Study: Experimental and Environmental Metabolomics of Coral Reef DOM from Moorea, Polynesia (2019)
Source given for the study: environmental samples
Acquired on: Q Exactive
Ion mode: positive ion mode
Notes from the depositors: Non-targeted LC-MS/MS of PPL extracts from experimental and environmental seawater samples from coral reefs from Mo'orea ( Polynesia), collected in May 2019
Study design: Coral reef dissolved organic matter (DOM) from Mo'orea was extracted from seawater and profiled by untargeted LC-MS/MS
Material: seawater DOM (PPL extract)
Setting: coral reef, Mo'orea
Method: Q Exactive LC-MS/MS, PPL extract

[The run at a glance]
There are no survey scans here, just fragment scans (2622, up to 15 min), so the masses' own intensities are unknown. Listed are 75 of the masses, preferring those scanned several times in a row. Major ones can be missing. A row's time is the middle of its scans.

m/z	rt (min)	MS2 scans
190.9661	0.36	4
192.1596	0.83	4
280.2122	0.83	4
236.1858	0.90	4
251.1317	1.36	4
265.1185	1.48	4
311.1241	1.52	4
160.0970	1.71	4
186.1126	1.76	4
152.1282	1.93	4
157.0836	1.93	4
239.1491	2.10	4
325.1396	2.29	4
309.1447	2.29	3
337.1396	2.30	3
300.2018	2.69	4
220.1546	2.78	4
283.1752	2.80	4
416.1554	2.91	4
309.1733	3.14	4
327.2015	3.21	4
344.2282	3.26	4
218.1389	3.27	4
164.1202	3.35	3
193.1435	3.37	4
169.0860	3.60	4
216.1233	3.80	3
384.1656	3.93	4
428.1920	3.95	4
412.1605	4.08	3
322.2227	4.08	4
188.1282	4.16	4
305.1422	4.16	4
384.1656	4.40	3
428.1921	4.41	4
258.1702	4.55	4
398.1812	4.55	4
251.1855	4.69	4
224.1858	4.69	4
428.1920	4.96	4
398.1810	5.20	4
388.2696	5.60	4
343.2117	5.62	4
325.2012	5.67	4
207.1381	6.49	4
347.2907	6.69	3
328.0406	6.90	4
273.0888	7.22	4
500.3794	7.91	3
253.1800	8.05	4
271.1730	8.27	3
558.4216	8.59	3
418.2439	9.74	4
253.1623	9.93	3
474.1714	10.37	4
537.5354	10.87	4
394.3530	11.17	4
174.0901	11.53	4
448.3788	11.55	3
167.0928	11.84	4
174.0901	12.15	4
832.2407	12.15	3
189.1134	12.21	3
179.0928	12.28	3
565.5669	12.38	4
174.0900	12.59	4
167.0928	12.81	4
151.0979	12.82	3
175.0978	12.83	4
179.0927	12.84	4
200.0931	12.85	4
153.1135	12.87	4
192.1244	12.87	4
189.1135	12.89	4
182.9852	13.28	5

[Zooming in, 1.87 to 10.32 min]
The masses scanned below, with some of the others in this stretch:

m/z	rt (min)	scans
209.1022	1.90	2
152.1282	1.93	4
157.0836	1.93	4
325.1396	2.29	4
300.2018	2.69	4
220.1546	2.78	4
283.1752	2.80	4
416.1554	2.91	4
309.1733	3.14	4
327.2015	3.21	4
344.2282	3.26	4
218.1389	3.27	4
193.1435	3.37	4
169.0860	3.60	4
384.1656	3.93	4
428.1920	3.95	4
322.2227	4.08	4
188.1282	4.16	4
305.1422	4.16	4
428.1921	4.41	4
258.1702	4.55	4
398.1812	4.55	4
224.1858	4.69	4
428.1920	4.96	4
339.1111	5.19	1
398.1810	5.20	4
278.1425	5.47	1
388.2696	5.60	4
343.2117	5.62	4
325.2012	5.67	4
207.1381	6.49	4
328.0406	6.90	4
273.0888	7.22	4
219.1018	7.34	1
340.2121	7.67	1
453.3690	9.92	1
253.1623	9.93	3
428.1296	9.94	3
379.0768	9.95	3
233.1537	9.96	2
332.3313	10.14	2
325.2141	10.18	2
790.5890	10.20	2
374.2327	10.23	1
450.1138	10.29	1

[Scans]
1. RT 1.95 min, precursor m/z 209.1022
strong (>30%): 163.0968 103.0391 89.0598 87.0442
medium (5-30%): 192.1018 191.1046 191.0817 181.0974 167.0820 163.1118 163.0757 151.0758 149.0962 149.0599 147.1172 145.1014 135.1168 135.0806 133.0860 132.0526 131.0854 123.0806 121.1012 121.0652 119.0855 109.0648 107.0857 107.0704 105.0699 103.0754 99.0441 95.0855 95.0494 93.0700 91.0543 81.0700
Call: Composition C8H17O6+; not identified further.
Assigned peaks:
  163.0968 = C7H15O4+ loss of CH2O2
  133.0860 = C6H13O3+ loss of C2H4O3
  109.0648 = C7H9O+
  107.0704 = C4H11O3+ loss of C4H6O3
  103.0754 = C5H11O2+ loss of C3H6O4
  103.0391 = C4H7O3+ loss of C4H10O3
  99.0441 = C5H7O2+
  95.0855 = C7H11+
  95.0494 = C6H7O+
  93.0700 = C7H9+
  91.0543 = C7H7+
  89.0598 = C4H9O2+ loss of C4H8O4
  87.0442 = C4H7O2+ loss of C4H10O4
  81.0700 = C6H9+

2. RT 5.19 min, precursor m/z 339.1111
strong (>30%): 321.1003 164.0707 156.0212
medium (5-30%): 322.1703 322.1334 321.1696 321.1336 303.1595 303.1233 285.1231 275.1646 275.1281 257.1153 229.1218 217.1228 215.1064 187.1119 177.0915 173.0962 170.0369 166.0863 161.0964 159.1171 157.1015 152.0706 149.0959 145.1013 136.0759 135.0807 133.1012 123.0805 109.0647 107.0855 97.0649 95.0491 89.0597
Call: Ion C16H20ClN2O4+, likely [M+H]+ of C16H19ClN2O4; structure open.
Assigned peaks:
  321.1003 = C16H18ClN2O3+ loss of H2O
  285.1231 = C16H17N2O3+
  275.1281 = C16H19O4+ loss of HClN2
  229.1218 = C15H17O2+ loss of CH3ClN2O2
  217.1228 = C14H17O2+ loss of C2H3ClN2O2
  215.1064 = C14H15O2+ loss of C2H5ClN2O2
  187.1119 = C13H15O+ loss of C3H5ClN2O3
  177.0915 = C11H13O2+ loss of C5H7ClN2O2
  173.0962 = C12H13O+ loss of C4H7ClN2O3
  170.0369 = C8H9ClNO+ loss of C8H11NO3
  166.0863 = C9H12NO2+ loss of C7H8ClNO2
  164.0707 = C9H10NO2+ loss of C7H10ClNO2
  161.0964 = C11H13O+ loss of C5H7ClN2O3
  159.1171 = C12H15+ loss of C4H5ClN2O4
  157.1015 = C12H13+ loss of C4H7ClN2O4
  156.0212 = C7H7ClNO+ loss of C9H13NO3
  152.0706 = C8H10NO2+ loss of C8H10ClNO2
  149.0959 = C10H13O+ loss of C6H7ClN2O3
  145.1013 = C11H13+ loss of C5H7ClN2O4
  136.0759 = C8H10NO+
  135.0807 = C9H11O+
  133.1012 = C10H13+
  123.0805 = C8H11O+
  109.0647 = C7H9O+
  107.0855 = C8H11+
  97.0649 = C6H9O+
  95.0491 = C6H7O+

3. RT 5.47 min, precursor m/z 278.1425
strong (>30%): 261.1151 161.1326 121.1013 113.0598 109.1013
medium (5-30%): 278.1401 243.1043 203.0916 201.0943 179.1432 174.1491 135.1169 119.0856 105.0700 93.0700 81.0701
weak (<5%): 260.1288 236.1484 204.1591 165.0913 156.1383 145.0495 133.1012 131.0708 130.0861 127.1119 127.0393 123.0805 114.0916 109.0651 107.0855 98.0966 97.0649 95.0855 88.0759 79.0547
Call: Ion C12H24NO4S+, likely [M+NH4]+ of C12H20O4S; structure open.
Assigned peaks:
  278.1401 = C12H24NO4S+ precursor
  261.1151 = C12H21O4S+ loss of NH3
  243.1043 = C12H19O3S+ loss of H2O + NH3
  204.1591 = C10H22NO3+ loss of C2H2OS
  201.0943 = C10H17O2S+ loss of C2H7NO2
  179.1432 = C12H19O+
  174.1491 = C9H20NO2+ loss of C3H4O2S
  145.0495 = C6H9O4+ loss of C6H15NS
  135.1169 = C10H15+
  133.1012 = C10H13+
  121.1013 = C9H13+
  119.0856 = C9H11+
  113.0598 = C6H9O2+ loss of C6H15NO2S
  109.1013 = C8H13+ loss of C4H11NO4S
  105.0700 = C8H9+
  95.0855 = C7H11+ loss of C5H13NO4S
  93.0700 = C7H9+
  81.0701 = C6H9+ loss of C6H15NO4S

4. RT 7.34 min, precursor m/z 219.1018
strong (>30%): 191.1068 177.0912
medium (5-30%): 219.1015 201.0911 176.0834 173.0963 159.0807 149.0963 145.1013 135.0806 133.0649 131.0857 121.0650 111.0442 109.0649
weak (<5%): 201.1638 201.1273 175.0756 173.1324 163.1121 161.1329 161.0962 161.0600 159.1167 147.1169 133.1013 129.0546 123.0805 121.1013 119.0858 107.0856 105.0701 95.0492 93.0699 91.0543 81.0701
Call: Composition C13H15O3+; not identified further.
Assigned peaks:
  219.1015 = C13H15O3+ precursor
  201.0911 = C13H13O2+ loss of H2O
  191.1068 = C12H15O2+ loss of CO
  177.0912 = C11H13O2+ loss of C2H2O
  176.0834 = C11H12O2+•
  173.0963 = C12H13O+ loss of CH2O2
  161.0600 = C10H9O2+ loss of C3H6O
  159.0807 = C11H11O+ loss of C2H4O2
  149.0963 = C10H13O+ loss of C3H2O2
  145.1013 = C11H13+ loss of C2H2O3
  135.0806 = C9H11O+ loss of C4H4O2
  133.1013 = C10H13+ loss of C3H2O3
  133.0649 = C9H9O+ loss of C4H6O2
  131.0857 = C10H11+ loss of C3H4O3
  121.0650 = C8H9O+ loss of C5H6O2
  111.0442 = C6H7O2+ loss of C7H8O
  109.0649 = C7H9O+ loss of C6H6O2

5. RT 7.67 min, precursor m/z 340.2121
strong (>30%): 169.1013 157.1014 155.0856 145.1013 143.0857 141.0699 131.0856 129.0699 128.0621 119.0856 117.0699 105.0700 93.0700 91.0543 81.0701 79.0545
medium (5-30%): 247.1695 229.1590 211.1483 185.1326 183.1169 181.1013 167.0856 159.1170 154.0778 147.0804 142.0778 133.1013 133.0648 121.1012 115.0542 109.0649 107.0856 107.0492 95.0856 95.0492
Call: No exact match. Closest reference: 2(3H)-Furanone, 5-[4-[1-(acetyloxy)-4-oxo-5-[(2Z)-2-penten-1-yl]-2-cyclopenten-1-yl]butyl]dihydro-, CCC=CCC1C(=O)C=CC1(CCCCC1CCC(=O)O1)OC(C)=O ([M+NH4]+ 366.2275), shifted by -26.0157 (-C2H2). 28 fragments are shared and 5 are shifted. So [M+NH4]+ of C18H26O5. Probably C2H2 fewer; the site is not known. The scaffold is a hypothesis.
Assigned peaks:
  169.1013 = C13H13+
  159.1170 = C12H15+ loss of C6H15NO5
  157.1014 = C12H13+
  155.0856 = C12H11+
  154.0778 = C12H10+•
  147.0804 = C10H11O+ loss of C8H19NO4
  145.1013 = C11H13+ loss of C7H17NO5
  143.0857 = C11H11+
  142.0778 = C11H10+•
  141.0699 = C11H9+
  133.1013 = C10H13+
  133.0648 = C9H9O+
  131.0856 = C10H11+
  129.0699 = C10H9+
  128.0621 = C10H8+•
  121.1012 = C9H13+
  119.0856 = C9H11+
  117.0699 = C9H9+
  115.0542 = C9H7+
  109.0649 = C7H9O+
  107.0856 = C8H11+
  107.0492 = C7H7O+
  105.0700 = C8H9+
  95.0856 = C7H11+
  95.0492 = C6H7O+
  93.0700 = C7H9+
  91.0543 = C7H7+
  81.0701 = C6H9+
  79.0545 = C6H7+

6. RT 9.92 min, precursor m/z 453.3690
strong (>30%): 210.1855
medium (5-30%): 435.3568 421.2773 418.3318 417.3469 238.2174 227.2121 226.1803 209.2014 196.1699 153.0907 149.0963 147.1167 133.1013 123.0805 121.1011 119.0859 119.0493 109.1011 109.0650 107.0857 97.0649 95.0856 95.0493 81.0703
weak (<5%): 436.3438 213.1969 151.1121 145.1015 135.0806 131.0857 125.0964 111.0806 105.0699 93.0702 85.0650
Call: Tentative composition C26H49N2O4+.
Assigned peaks:
  436.3438 = C26H46NO4+ loss of NH3
  418.3318 = C26H44NO3+ loss of H2O + NH3
  417.3469 = C26H45N2O2+ loss of 2 H2O
  238.2174 = C15H28NO+
  227.2121 = C13H27N2O+
  226.1803 = C13H24NO2+
  210.1855 = C13H24NO+
  209.2014 = C13H25N2+
  196.1699 = C12H22NO+
  153.0907 = C9H13O2+
  151.1121 = C10H15O+
  149.0963 = C10H13O+
  147.1167 = C11H15+
  145.1015 = C11H13+
  135.0806 = C9H11O+
  133.1013 = C10H13+
  131.0857 = C10H11+
  125.0964 = C8H13O+
  123.0805 = C8H11O+
  121.1011 = C9H13+
  119.0859 = C9H11+
  119.0493 = C8H7O+
  111.0806 = C7H11O+
  109.1011 = C8H13+
  109.0650 = C7H9O+
  107.0857 = C8H11+
  105.0699 = C8H9+
  97.0649 = C6H9O+
  95.0856 = C7H11+
  95.0493 = C6H7O+
  93.0702 = C7H9+
  85.0650 = C5H9O+
  81.0703 = C6H9+

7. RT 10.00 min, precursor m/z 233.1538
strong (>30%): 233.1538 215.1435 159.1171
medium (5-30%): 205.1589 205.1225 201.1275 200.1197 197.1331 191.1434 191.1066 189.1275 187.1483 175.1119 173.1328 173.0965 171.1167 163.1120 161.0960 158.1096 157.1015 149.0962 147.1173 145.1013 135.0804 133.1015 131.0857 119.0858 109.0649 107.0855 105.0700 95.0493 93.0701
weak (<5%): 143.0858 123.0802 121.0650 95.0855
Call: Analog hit: artemisinin | CC1CCC2C(C)C(=O)OC3OC4(C)CCC1C32OO4 | [M+H-H2O]+ | delta -31.9898 | -O2. 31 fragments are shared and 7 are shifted. That gives C15H21O2+. The link is tentative.
Assigned peaks:
  233.1538 = C15H21O2+ precursor
  215.1435 = C15H19O+ loss of H2O
  205.1589 = C14H21O+ loss of CO
  205.1225 = C13H17O2+ loss of C2H4
  201.1275 = C14H17O+ loss of CH4O
  197.1331 = C15H17+ loss of 2 H2O
  191.1434 = C13H19O+ loss of C2H2O
  191.1066 = C12H15O2+ loss of C3H6
  187.1483 = C14H19+ loss of CH2O2
  175.1119 = C12H15O+ loss of C3H6O
  173.1328 = C13H17+ loss of C2H4O2
  173.0965 = C12H13O+ loss of C3H8O
  163.1120 = C11H15O+ loss of C4H6O
  161.0960 = C11H13O+ loss of C4H8O
  159.1171 = C12H15+ loss of C3H6O2
  157.1015 = C12H13+ loss of C3H8O2
  149.0962 = C10H13O+ loss of C5H8O
  147.1173 = C11H15+ loss of C4H6O2
  145.1013 = C11H13+ loss of C4H8O2
  143.0858 = C11H11+ loss of C4H10O2
  135.0804 = C9H11O+ loss of C6H10O
  133.1015 = C10H13+ loss of C5H8O2
  131.0857 = C10H11+ loss of C5H10O2
  123.0802 = C8H11O+ loss of C7H10O
  121.0650 = C8H9O+ loss of C7H12O
  119.0858 = C9H11+ loss of C6H10O2
  109.0649 = C7H9O+ loss of C8H12O
  107.0855 = C8H11+ loss of C7H10O2
  105.0700 = C8H9+ loss of C7H12O2
  95.0855 = C7H11+ loss of C8H10O2
  95.0493 = C6H7O+ loss of C9H14O
  93.0701 = C7H9+ loss of C8H12O2

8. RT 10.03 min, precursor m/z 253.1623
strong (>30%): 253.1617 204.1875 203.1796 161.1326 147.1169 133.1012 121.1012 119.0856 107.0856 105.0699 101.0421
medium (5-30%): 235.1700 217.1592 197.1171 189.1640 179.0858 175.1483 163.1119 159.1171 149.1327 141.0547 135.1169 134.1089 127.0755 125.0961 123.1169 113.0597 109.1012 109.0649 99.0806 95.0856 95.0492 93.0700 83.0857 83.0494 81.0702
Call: Tentative composition C15H25OS+.
Assigned peaks:
  253.1617 = C15H25OS+ precursor
  217.1592 = C15H21O+
  204.1875 = C15H24+•
  203.1796 = C15H23+ loss of H2OS
  189.1640 = C14H21+ loss of CH4OS
  175.1483 = C13H19+ loss of C2H6OS
  163.1119 = C11H15O+ loss of C4H10S
  161.1326 = C12H17+ loss of C3H8OS
  159.1171 = C12H15+
  149.1327 = C11H17+ loss of C4H8OS
  147.1169 = C11H15+ loss of C4H10OS
  135.1169 = C10H15+ loss of C5H10OS
  134.1089 = C10H14+•
  133.1012 = C10H13+ loss of C5H12OS
  125.0961 = C8H13O+ loss of C7H12S
  123.1169 = C9H15+ loss of C6H10OS
  121.1012 = C9H13+ loss of C6H12OS
  119.0856 = C9H11+ loss of C6H14OS
  109.1012 = C8H13+ loss of C7H12OS
  109.0649 = C7H9O+ loss of C8H16S
  107.0856 = C8H11+ loss of C7H14OS
  105.0699 = C8H9+ loss of C7H16OS
  101.0421 = C5H9S+ loss of C10H16O
  99.0806 = C6H11O+ loss of C9H14S
  95.0856 = C7H11+ loss of C8H14OS
  95.0492 = C6H7O+ loss of C9H18S
  93.0700 = C7H9+ loss of C8H16OS
  83.0857 = C6H11+ loss of C9H14OS
  83.0494 = C5H7O+ loss of C10H18S
  81.0702 = C6H9+ loss of C9H16OS

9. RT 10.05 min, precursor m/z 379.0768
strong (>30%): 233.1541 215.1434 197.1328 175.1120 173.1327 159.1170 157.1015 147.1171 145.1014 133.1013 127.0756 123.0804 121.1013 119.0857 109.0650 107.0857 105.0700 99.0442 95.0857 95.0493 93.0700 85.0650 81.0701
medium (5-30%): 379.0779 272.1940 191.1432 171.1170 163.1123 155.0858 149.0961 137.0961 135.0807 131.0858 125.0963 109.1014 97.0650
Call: Candidate ion formulas, none certain: C16H20BrN4O2+, score 0.75; C19H20ClO4S+, score 0.12. If right, neutral C16H19BrN4O2, [M+H]+. If C16H20BrN4O2+: assigned product ions: 191.1432 C13H19O+, 175.1120 C12H15O+, 173.1327 C13H17+, 171.1170 C13H15+, 163.1123 C11H15O+, 159.1170 C12H15+, 157.1015 C12H13+, 155.0858 C12H11+, 149.0961 C10H13O+, 147.1171 C11H15+, 145.1014 C11H13+, 137.0961 C9H13O+, 135.0807 C9H11O+, 133.1013 C10H13+, 131.0858 C10H11+, 127.0756 C7H11O2+, 125.0963 C8H13O+, 123.0804 C8H11O+, 121.1013 C9H13+, 119.0857 C9H11+, 109.1014 C8H13+, 109.0650 C7H9O+, 107.0857 C8H11+, 105.0700 C8H9+, 99.0442 C5H7O2+, 97.0650 C6H9O+, 95.0857 C7H11+, 95.0493 C6H7O+, 93.0700 C7H9+, 85.0650 C5H9O+, 81.0701 C6H9+.

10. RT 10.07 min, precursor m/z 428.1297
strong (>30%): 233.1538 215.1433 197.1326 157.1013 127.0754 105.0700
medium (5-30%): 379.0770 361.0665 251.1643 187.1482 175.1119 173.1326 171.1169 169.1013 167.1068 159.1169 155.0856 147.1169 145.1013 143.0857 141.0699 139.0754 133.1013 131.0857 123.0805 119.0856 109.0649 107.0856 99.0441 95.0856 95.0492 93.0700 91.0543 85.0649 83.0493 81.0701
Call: By mass alone: 173.1326 C13H17+, 171.1169 C13H15+, 169.1013 C13H13+, 167.1068 C10H15O2+, 159.1169 C12H15+, 157.1013 C12H13+, 155.0856 C12H11+, 147.1169 C11H15+, 145.1013 C11H13+, 143.0857 C11H11+, 141.0699 C11H9+, 139.0754 C8H11O2+, 133.1013 C10H13+, 131.0857 C10H11+, 127.0754 C7H11O2+, 123.0805 C8H11O+, 119.0856 C9H11+, 109.0649 C7H9O+, 107.0856 C8H11+, 105.0700 C8H9+, 99.0441 C5H7O2+, 95.0856 C7H11+, 95.0492 C6H7O+, 93.0700 C7H9+, 91.0543 C7H7+, 85.0649 C5H9O+, 83.0493 C5H7O+, 81.0701 C6H9+. Candidate ion formulas, none certain: C17H22N3O10+, score 0.33.

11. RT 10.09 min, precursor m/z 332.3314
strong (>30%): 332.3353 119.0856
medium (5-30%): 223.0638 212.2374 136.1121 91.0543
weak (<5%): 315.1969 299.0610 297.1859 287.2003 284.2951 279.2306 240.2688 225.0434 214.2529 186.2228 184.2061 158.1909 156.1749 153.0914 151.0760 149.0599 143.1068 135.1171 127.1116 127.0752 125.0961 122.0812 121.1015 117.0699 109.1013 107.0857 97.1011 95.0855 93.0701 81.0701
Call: Candidate ion formulas, none certain: C23H42N+, score 0.68. If C23H42N+: peaks explained: 240.2688 C16H34N+, 212.2374 C14H30N+, 136.1121 C9H14N+, 119.0856 C9H11+, 91.0543 C7H7+.

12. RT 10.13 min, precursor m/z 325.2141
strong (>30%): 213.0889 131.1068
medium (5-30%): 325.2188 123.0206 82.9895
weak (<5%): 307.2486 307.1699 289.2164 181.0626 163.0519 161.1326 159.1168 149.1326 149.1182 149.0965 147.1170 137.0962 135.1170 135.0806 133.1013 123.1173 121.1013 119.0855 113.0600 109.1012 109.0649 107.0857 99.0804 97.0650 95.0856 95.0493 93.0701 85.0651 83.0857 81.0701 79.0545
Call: Tentative composition C15H34O5P+.
Assigned peaks:
  213.0889 = C7H18O5P+ loss of C8H16
  131.1068 = C7H15O2+ loss of C8H19O3P
  123.0206 = C3H8O3P+
  99.0804 = C6H11O+
  82.9895 = H4O3P+

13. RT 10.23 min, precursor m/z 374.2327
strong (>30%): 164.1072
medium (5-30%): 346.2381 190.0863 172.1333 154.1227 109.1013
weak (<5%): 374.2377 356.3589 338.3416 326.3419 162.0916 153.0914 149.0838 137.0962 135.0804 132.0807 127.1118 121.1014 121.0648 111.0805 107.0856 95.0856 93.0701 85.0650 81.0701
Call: Composition C22H32NO4+; not identified further. This ion alone may not settle the call.
Assigned peaks:
  346.2381 = C21H32NO3+ loss of CO
  190.0863 = C11H12NO2+ loss of C11H20O2
  172.1333 = C9H18NO2+
  164.1072 = C10H14NO+
  154.1227 = C9H16NO+
  109.1013 = C8H13+

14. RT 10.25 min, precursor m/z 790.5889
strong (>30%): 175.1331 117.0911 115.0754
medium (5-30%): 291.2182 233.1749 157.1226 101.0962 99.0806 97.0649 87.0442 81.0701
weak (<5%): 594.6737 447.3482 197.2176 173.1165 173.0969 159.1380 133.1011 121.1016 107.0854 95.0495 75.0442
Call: Likely CC(O)COC(C)COC(C)COC(C)COC(C)COC(C)COC(C)COC(C)COC(C)COC(C)COC(C)COC(C)COC(C)CO (C39H80O14, [M+NH4]+). Likely class: Organooxygen compounds.
Candidates for C39H80O14 [M+NH4]+, with the chance of each:
  CC(O)COC(C)COC(C)COC(C)COC(C)COC(C)COC(C)COC(C)COC(C)COC(C)COC(C)COC(C)COC(C)CO 0.76
  none of these 0.24
Assigned peaks:
  233.1749 = C12H25O4+
  175.1331 = C9H19O3+
  157.1226 = C9H17O2+
  117.0911 = C6H13O2+
  115.0754 = C6H11O2+
  101.0962 = C6H13O+
  99.0806 = C6H11O+
  97.0649 = C6H9O+
  87.0442 = C4H7O2+
  81.0701 = C6H9+

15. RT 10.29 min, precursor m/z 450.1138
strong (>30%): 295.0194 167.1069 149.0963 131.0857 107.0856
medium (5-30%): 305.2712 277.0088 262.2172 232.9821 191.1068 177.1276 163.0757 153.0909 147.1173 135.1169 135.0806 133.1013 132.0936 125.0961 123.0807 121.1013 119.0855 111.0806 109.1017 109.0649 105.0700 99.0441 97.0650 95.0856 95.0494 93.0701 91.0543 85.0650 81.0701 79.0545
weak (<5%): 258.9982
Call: Candidate ion formulas, none certain: C28H17FNO4+, score 0.50. If right, neutral C28H16FNO4, [M+H]+. If C28H17FNO4+: peaks explained: 95.0494 C6H7O+, 91.0543 C7H7+.

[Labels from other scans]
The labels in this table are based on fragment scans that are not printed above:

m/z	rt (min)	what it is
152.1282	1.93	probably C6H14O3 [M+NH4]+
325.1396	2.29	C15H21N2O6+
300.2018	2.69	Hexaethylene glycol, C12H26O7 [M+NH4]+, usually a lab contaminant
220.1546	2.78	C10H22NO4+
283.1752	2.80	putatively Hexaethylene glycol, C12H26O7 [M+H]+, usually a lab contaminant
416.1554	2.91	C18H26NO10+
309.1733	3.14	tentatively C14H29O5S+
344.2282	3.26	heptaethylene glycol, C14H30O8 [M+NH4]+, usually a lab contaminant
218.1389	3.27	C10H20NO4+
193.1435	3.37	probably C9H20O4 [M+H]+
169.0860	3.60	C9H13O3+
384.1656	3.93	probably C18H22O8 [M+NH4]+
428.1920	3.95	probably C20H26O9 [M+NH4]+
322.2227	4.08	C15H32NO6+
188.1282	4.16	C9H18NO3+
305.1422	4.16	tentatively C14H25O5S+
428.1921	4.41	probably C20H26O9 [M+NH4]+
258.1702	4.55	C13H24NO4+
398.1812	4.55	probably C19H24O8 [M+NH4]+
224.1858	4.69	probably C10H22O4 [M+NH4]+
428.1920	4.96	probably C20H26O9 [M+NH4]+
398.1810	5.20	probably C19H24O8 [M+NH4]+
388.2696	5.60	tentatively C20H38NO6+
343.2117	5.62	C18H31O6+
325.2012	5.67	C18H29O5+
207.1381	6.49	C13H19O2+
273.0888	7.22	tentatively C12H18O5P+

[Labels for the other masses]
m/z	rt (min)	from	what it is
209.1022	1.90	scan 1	C8H17O6+
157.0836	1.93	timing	probably [M+Na]+ of the molecule that gives 152.1282 (C6H14O3)
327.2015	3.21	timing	probably [M+H]+ of the molecule that gives 344.2282 (heptaethylene glycol), usually a lab contaminant
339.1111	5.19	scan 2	probably C16H19ClN2O4 [M+H]+
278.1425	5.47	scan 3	probably C12H20O4S [M+NH4]+
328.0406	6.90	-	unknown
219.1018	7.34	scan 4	C13H15O3+
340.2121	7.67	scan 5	probably C18H26O5 [M+NH4]+
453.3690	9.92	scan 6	tentatively C26H49N2O4+
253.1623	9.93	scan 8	tentatively C15H25OS+
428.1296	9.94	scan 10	unknown
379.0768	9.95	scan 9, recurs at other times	unknown (perhaps background, or a peak's tail)
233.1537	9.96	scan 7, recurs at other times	C15H21O2+ (perhaps background, or a peak's tail)
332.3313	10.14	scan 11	unknown
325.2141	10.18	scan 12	tentatively C15H34O5P+
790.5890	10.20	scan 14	likely CC(O)COC(C)COC(C)COC(C)COC(C)COC(C)COC(C)COC(C)COC(C)COC(C)COC(C)COC(C)COC(C)CO, C39H80O14 [M+NH4]+, usually a lab contaminant
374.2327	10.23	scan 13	probably C22H32NO4+
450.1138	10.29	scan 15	unknown

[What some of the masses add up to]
- At 1.93 min, 2 masses probably come from one molecule, C6H14O3: 152.1282 [M+NH4]+ and 157.0836 [M+Na]+.
- At 3.26 min, 2 masses probably come from one molecule, heptaethylene glycol (C14H30O8), usually a lab contaminant: 344.2282 [M+NH4]+ and 327.2015 [M+H]+.